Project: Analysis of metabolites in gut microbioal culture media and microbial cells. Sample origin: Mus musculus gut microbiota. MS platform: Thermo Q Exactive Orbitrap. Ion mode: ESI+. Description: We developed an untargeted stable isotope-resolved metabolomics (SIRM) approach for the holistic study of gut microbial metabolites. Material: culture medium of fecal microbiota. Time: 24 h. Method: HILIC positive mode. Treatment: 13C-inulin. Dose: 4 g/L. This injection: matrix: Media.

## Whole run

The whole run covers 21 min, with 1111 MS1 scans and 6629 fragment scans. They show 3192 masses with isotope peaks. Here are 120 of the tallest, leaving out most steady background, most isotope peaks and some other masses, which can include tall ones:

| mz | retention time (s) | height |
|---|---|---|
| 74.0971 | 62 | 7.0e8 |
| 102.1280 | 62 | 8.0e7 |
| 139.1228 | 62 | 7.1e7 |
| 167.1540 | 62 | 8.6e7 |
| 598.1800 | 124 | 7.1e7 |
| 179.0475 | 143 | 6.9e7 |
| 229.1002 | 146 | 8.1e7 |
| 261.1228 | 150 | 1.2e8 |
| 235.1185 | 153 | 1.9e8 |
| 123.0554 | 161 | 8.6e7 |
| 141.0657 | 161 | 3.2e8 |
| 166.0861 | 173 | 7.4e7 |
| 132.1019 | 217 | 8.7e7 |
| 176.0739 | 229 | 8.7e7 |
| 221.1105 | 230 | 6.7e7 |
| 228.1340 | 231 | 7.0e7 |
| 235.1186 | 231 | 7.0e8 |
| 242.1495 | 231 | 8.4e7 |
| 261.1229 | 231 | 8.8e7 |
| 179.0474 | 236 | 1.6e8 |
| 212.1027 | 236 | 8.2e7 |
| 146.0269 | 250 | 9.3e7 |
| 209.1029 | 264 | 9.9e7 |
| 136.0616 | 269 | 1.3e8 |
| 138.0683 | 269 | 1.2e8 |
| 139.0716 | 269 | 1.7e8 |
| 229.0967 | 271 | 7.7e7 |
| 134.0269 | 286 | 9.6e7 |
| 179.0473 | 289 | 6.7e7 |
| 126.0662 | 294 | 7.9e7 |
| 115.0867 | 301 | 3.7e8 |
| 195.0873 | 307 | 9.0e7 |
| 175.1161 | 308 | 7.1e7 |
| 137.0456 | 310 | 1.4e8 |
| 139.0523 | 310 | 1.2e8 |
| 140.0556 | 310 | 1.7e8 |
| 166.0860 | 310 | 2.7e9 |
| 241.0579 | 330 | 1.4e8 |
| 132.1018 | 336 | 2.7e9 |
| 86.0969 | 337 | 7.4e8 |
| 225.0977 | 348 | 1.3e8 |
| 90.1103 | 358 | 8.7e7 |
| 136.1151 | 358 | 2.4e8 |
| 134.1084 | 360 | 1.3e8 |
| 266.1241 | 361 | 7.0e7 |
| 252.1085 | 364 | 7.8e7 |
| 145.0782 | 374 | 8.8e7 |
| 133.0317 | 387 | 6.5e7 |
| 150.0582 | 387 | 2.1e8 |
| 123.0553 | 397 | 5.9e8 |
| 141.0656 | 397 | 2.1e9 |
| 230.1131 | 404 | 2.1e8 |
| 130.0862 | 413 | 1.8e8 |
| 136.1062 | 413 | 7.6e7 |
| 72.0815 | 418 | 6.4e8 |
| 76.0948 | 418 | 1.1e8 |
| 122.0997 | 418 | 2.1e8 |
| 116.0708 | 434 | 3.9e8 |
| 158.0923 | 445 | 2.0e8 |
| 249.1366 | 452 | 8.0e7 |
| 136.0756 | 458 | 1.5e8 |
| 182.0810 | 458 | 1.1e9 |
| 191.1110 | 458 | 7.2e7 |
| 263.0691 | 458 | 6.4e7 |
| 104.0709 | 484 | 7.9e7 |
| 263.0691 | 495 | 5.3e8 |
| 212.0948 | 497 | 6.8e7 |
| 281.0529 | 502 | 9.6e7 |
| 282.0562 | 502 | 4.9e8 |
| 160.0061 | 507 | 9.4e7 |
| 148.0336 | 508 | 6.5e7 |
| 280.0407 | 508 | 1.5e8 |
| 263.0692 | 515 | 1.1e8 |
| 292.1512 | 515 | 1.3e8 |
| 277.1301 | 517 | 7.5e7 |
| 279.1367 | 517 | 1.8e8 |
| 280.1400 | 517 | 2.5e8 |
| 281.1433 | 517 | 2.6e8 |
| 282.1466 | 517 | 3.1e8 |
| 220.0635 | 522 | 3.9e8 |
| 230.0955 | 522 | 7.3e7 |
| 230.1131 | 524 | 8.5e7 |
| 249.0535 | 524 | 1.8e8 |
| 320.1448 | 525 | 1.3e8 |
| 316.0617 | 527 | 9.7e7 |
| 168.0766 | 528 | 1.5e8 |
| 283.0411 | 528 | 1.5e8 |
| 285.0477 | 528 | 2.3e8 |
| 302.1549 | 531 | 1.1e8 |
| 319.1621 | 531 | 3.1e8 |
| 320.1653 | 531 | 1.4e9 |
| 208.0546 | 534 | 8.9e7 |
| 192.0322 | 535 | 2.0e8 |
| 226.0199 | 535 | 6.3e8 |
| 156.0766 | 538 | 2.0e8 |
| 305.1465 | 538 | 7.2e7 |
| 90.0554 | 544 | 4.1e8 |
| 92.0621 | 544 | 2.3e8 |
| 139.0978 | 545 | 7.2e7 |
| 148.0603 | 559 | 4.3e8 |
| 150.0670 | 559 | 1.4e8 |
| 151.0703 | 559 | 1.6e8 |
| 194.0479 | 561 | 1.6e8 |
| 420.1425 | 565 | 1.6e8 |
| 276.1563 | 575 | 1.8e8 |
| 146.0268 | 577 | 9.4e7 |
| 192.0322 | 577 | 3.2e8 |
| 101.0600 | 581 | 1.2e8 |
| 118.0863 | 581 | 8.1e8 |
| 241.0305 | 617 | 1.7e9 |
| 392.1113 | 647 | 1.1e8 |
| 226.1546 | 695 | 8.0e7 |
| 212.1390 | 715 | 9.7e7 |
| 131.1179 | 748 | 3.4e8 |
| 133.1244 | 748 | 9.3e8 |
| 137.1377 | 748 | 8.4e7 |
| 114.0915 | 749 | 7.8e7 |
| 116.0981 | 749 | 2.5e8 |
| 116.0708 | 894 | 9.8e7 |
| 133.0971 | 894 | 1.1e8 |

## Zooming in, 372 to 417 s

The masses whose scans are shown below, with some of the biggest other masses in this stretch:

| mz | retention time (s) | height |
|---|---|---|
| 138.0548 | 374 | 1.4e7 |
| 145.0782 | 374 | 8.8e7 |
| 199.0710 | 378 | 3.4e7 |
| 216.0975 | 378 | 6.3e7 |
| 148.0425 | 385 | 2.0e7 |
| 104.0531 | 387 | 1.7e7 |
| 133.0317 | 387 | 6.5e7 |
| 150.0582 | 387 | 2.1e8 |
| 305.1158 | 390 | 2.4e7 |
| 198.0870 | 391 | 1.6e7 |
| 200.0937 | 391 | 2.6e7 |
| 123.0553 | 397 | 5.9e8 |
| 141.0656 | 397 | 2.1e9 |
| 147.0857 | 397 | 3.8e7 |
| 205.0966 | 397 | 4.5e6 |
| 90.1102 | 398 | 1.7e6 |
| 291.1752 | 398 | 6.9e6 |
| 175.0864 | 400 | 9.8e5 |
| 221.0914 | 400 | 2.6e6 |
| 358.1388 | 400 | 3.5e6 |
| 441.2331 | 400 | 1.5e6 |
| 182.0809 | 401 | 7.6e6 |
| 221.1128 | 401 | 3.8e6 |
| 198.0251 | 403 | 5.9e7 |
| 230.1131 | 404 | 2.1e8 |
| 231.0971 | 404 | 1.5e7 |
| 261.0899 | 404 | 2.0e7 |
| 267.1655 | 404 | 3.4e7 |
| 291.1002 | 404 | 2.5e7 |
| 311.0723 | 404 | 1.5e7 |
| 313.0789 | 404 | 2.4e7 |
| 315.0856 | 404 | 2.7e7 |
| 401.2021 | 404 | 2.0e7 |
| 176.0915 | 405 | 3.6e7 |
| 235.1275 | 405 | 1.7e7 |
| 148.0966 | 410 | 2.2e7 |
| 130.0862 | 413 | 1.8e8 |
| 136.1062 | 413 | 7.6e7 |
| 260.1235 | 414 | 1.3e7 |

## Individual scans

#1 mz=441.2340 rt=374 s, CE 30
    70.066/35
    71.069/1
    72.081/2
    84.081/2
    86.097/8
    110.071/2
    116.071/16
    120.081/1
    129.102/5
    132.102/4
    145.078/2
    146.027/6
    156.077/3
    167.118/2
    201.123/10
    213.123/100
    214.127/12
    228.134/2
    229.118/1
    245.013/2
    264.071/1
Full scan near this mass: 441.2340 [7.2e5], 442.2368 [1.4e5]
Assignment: C20H33N4O7+; most likely C20H32N4O7 as [M+H]+. No structure assigned. Class: Polypeptides.
Structure candidates for C20H32N4O7 [M+H]+, most likely first: CCC(C)C(NC(=O)C(N)CC(=O)O)C(=O)N1CCCC1C(=O)N1CCCC1C(=O)O (in silico) 4%; CC(C)CC(N)C(=O)NC(CC(=O)O)C(=O)N1CCCC1C(=O)N1CCCC1C(=O)O (in silico) 3%; CC(C)CC(NC(=O)C(N)CC(=O)O)C(=O)N1CCCC1C(=O)N1CCCC1C(=O)O (in silico) 3%; none of these 90%
Peak formulas, by exact mass: 213.123: C10H17N2O3+; 201.123: C9H17N2O3+; 129.102: C6H13N2O+; 116.071: C5H10NO2+; 86.097: C5H12N+; 70.066: C4H8N+

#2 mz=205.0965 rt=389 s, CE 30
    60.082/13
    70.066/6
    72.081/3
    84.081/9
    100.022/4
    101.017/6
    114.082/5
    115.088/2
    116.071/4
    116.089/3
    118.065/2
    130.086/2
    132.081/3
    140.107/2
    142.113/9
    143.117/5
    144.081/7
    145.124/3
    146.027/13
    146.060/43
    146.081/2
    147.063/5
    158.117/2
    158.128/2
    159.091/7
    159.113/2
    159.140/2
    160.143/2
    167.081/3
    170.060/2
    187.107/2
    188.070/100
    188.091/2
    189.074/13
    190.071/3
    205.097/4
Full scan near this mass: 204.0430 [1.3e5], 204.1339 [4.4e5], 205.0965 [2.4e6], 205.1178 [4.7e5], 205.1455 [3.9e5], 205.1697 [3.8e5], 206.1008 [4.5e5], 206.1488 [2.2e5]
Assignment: [M+H]+ of C11H12N2O2. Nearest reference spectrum Tryptophan, NC(Cc1c[nH]c2ccccc12)C(=O)O; the fit is partial, so an isomer is as likely. Could also be O=C(O)CNCc1c[nH]c2ccccc12. Class: Organoheterocyclic compounds / Indoles and derivatives.
Peak formulas, by exact mass: 205.097: precursor; 188.070: C11H10NO2+; 170.060: C11H8NO+; 159.091: C10H11N2+; 146.060: C9H8NO+; 144.081: C10H10N+; 132.081: C9H10N+; 118.065: C8H8N+

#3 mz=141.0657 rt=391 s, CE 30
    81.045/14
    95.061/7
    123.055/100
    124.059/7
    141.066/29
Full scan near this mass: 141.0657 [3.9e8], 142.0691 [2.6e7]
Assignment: [M+H]+ of C6H8N2O2; best candidate, uncertain: imidazole propionate, O=C(O)CCc1c[nH]cn1. Class: Azoles.
Structure candidates for C6H8N2O2 [M+H]+, most likely first: imidazole propionate, O=C(O)CCc1c[nH]cn1 53%; 2-(1,2-dihydropyrazin-2-yl)acetic acid, O=C(O)CC1C=NC=CN1 5%; none of these 42%
Peak formulas, by exact mass: 141.066: precursor; 123.055: C6H7N2O+; 95.061: C5H7N2+; 81.045: C4H5N2+

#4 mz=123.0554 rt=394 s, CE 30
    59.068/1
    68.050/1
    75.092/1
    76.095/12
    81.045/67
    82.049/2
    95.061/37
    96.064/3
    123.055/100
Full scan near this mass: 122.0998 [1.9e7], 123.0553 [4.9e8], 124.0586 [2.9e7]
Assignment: Comes out with scan 3, and together they fit one molecule, C6H8N2O2, as [M+H]+ there and [M+H-H2O]+ here. So this ion is probably C6H7N2O+.
Peak formulas, by exact mass: 123.055: precursor; 95.061: C5H7N2+; 81.045: C4H5N2+

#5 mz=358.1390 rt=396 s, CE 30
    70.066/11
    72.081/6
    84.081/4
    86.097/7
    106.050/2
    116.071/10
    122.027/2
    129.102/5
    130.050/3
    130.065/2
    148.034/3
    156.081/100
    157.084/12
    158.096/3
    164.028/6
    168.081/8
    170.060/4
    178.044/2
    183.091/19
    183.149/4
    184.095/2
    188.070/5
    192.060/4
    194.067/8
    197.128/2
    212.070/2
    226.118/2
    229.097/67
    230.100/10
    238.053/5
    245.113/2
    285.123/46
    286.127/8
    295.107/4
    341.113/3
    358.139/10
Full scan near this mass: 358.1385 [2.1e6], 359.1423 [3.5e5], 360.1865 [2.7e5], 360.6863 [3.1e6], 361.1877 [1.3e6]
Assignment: Tentative composition C18H20N3O5+.
Peak formulas, by exact mass: 358.139: precursor; 295.107: C17H15N2O3+; 285.123: C16H17N2O3+; 229.097: C13H13N2O2+; 188.070: C11H10NO2+; 183.091: C12H11N2+; 168.081: C12H10N+; 156.081: C11H10N+; 129.102: C6H13N2O+; 116.071: C5H10NO2+; 86.097: C5H12N+; 84.081: C5H10N+; 72.081: C4H10N+; 70.066: C4H8N+

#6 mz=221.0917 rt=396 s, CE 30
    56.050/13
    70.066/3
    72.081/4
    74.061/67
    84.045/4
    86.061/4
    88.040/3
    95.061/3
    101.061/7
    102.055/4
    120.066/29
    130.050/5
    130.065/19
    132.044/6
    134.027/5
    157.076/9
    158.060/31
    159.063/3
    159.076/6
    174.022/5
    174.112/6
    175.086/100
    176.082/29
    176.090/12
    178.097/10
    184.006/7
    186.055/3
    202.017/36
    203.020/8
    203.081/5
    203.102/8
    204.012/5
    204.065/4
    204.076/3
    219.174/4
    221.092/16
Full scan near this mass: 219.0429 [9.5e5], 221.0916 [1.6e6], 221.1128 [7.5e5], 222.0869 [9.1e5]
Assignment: C11H13N2O3+; most likely C11H12N2O3 as [M+H]+. No structure assigned.
Structure candidates for C11H12N2O3 [M+H]+, most likely first: Oxindolylalanine, NC(CC1C(=O)Nc2ccccc21)C(=O)O 29%; none of these 71%
Peak formulas, by exact mass: 221.092: precursor; 204.065: C11H10NO3+; 203.081: C11H11N2O2+; 175.086: C10H11N2O+; 158.060: C10H8NO+; 157.076: C10H9N2+; 132.044: C8H6NO+; 130.065: C9H8N+; 130.050: C5H8NO3+; 74.061: C3H8NO+; 56.050: C3H6N+

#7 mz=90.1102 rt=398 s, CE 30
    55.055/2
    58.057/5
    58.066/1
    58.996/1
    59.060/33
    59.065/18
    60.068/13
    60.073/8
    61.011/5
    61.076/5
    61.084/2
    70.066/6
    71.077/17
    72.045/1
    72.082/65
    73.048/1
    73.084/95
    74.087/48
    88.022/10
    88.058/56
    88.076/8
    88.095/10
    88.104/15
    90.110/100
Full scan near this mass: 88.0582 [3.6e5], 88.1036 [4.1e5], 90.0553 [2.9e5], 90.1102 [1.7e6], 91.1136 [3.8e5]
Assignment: Tentative composition C4H13N2+. What was isolated is the M+1 isotope of that ion.

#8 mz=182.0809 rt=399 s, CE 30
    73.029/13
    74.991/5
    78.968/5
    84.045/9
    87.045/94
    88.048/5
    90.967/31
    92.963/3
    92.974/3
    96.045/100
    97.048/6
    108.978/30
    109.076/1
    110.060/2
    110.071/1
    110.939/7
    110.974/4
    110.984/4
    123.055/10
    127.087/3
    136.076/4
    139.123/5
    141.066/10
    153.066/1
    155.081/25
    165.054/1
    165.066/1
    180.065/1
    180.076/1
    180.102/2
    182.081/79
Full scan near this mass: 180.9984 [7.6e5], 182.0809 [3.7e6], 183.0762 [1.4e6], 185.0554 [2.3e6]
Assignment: Ion formula C9H12NO3+; adduct and structure open.
Peak formulas, by exact mass: 182.081: precursor; 96.045: C5H6NO+; 87.045: C4H7O2+; 84.045: C4H6NO+; 73.029: C3H5O2+

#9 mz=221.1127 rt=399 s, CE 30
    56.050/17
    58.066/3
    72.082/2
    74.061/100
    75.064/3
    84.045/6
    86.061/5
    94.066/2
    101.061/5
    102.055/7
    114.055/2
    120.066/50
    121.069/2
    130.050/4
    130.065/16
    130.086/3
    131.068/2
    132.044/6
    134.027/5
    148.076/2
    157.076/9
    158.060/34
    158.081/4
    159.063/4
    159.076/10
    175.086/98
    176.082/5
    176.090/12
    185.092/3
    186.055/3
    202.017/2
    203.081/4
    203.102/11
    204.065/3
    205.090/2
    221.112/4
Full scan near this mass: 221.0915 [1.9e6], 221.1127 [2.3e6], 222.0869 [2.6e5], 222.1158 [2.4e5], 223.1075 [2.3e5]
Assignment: Tentatively threonyl-threonine, CC(O)C(N)C(=O)NC(C(=O)O)C(C)O or a related isomer (C8H16N2O5, [M+H]+). Class: Carboxylic acids and derivatives.
Peak formulas, by exact mass: 221.112: precursor; 203.102: C8H15N2O4+; 159.076: C6H11N2O3+; 132.044: C8H6NO+; 120.066: C4H10NO3+; 102.055: C4H8NO2+; 86.061: C4H8NO+; 84.045: C4H6NO+; 74.061: C3H8NO+; 56.050: C3H6N+

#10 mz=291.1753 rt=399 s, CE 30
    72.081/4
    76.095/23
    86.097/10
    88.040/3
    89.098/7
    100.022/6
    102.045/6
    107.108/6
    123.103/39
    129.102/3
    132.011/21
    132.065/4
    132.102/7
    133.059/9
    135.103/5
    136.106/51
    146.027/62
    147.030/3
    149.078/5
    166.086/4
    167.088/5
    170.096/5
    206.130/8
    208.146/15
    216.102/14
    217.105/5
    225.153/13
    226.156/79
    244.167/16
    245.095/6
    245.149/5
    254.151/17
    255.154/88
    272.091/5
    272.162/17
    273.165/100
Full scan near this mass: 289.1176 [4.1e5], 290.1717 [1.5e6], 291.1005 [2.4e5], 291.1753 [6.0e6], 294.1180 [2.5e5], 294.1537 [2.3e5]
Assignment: Neutral losses: H2O to 273.165, 2 H2O to 255.154. Fragments with one fitting formula: 132.102 C6H14NO2+, 86.097 C5H12N+.

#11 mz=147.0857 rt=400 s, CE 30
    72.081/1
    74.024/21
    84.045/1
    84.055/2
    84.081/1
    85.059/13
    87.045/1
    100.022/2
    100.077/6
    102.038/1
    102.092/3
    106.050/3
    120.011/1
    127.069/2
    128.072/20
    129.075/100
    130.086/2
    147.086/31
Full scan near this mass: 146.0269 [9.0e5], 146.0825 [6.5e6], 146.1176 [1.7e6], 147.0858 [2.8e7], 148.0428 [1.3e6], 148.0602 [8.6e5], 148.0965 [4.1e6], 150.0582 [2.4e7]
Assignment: Neutral losses: H2O to 129.075.

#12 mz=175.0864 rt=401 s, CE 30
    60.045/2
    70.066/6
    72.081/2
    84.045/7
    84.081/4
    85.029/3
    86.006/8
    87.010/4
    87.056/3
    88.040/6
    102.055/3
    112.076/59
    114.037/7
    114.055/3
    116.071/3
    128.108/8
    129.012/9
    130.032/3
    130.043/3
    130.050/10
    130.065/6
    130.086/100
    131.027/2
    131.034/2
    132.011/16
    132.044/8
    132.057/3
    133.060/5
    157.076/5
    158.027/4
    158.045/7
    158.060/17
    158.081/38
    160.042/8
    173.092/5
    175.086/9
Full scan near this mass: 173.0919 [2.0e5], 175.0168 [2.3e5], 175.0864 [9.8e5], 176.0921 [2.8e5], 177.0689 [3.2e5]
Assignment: Neutral losses: NH3 to 158.060. Fragments with one fitting formula: 157.076 C10H9N2+, 130.065 C9H8N+, 84.045 C4H6NO+, 70.066 C4H8N+.

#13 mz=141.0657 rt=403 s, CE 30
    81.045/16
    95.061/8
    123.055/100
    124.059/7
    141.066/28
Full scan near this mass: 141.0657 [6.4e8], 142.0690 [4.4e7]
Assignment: C6H9N2O2+; most likely C6H8N2O2 as [M+H]+. No structure assigned. Class: Azoles.
Structure candidates for C6H8N2O2 [M+H]+, most likely first: imidazole propionate, O=C(O)CCc1c[nH]cn1 27%; 2-(1,2-dihydropyrazin-2-yl)acetic acid, O=C(O)CC1C=NC=CN1 5%; none of these 68%
Peak formulas, by exact mass: 141.066: precursor; 123.055: C6H7N2O+; 95.061: C5H7N2+; 81.045: C4H5N2+

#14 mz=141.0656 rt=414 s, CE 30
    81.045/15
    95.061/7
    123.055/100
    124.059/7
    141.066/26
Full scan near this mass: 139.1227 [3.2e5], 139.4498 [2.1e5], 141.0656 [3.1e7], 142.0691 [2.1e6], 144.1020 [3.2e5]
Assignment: [M+H]+ of C6H8N2O2; best candidate, uncertain: imidazole propionate, O=C(O)CCc1c[nH]cn1. Class: Azoles.
Structure candidates for C6H8N2O2 [M+H]+, most likely first: imidazole propionate, O=C(O)CCc1c[nH]cn1 53%; 2-(1,2-dihydropyrazin-2-yl)acetic acid, O=C(O)CC1C=NC=CN1 5%; none of these 42%
Peak formulas, by exact mass: 141.066: precursor; 123.055: C6H7N2O+; 95.061: C5H7N2+; 81.045: C4H5N2+

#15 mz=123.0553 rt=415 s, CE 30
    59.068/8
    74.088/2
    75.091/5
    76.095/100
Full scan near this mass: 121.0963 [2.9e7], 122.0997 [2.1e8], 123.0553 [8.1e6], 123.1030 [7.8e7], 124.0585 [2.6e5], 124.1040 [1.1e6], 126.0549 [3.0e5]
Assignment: This mass peaks at the same time as that of scan 3, and the two masses fit one molecule, C6H8N2O2, as [M+H]+ there and [M+H-H2O]+ here. So this ion is probably C6H7N2O+.

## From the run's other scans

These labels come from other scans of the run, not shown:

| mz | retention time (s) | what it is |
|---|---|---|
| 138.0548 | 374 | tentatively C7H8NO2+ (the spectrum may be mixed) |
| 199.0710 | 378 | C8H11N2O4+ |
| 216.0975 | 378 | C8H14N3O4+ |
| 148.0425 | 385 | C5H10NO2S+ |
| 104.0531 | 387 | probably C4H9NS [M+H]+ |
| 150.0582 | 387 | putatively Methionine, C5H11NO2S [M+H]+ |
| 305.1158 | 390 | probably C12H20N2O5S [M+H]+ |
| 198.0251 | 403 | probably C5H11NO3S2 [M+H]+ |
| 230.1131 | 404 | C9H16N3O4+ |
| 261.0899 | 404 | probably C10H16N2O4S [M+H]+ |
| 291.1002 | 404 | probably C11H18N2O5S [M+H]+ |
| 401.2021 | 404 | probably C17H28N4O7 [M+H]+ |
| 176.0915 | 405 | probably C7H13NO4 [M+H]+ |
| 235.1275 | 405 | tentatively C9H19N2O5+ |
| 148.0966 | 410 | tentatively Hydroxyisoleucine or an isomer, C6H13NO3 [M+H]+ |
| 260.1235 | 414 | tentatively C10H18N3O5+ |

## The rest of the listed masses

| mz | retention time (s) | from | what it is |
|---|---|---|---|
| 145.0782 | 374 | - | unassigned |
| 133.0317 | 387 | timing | probably [M+H-NH3]+ of the molecule that gives 150.0582 (putatively Methionine) |
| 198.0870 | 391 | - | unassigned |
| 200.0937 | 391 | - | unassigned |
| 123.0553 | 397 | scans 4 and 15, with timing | probably [M+H-H2O]+ of the molecule that gives 141.0656 (tentatively imidazole propionate) |
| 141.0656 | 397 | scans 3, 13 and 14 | tentatively imidazole propionate, C6H8N2O2 [M+H]+ |
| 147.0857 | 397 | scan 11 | unassigned |
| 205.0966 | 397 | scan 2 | tentatively Tryptophan or an isomer, C11H12N2O2 [M+H]+ |
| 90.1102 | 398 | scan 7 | perhaps an isotope peak of C4H13N2+ |
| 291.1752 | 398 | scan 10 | unassigned |
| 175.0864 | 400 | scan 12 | unassigned |
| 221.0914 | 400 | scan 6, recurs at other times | probably C11H12N2O3 [M+H]+ (perhaps background, or a peak's tail) |
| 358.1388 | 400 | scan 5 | tentatively C18H20N3O5+ |
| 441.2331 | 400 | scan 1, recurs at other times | probably C20H32N4O7 [M+H]+ (perhaps background, or a peak's tail) |
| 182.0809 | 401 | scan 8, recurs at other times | C9H12NO3+ (perhaps background, or a peak's tail) |
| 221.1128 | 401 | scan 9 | tentatively threonyl-threonine or an isomer, C8H16N2O5 [M+H]+ |
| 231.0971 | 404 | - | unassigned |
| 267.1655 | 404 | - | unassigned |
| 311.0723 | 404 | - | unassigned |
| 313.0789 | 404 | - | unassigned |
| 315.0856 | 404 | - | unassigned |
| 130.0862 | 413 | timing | probably [M+H-H2O]+ of the molecule that gives 148.0966 (tentatively Hydroxyisoleucine or an isomer) |
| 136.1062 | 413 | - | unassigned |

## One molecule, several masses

- At 387 s, 2 masses probably come from one molecule, putatively Methionine (C5H11NO2S): 150.0582 [M+H]+ and 133.0317 [M+H-NH3]+.
- At 397 s, 2 masses probably come from one molecule, tentatively imidazole propionate (C6H8N2O2): 141.0656 [M+H]+ and 123.0553 [M+H-H2O]+.
- At 410 s, 2 masses probably come from one molecule, tentatively Hydroxyisoleucine or an isomer (C6H13NO3): 148.0966 [M+H]+ and 130.0862 [M+H-H2O]+.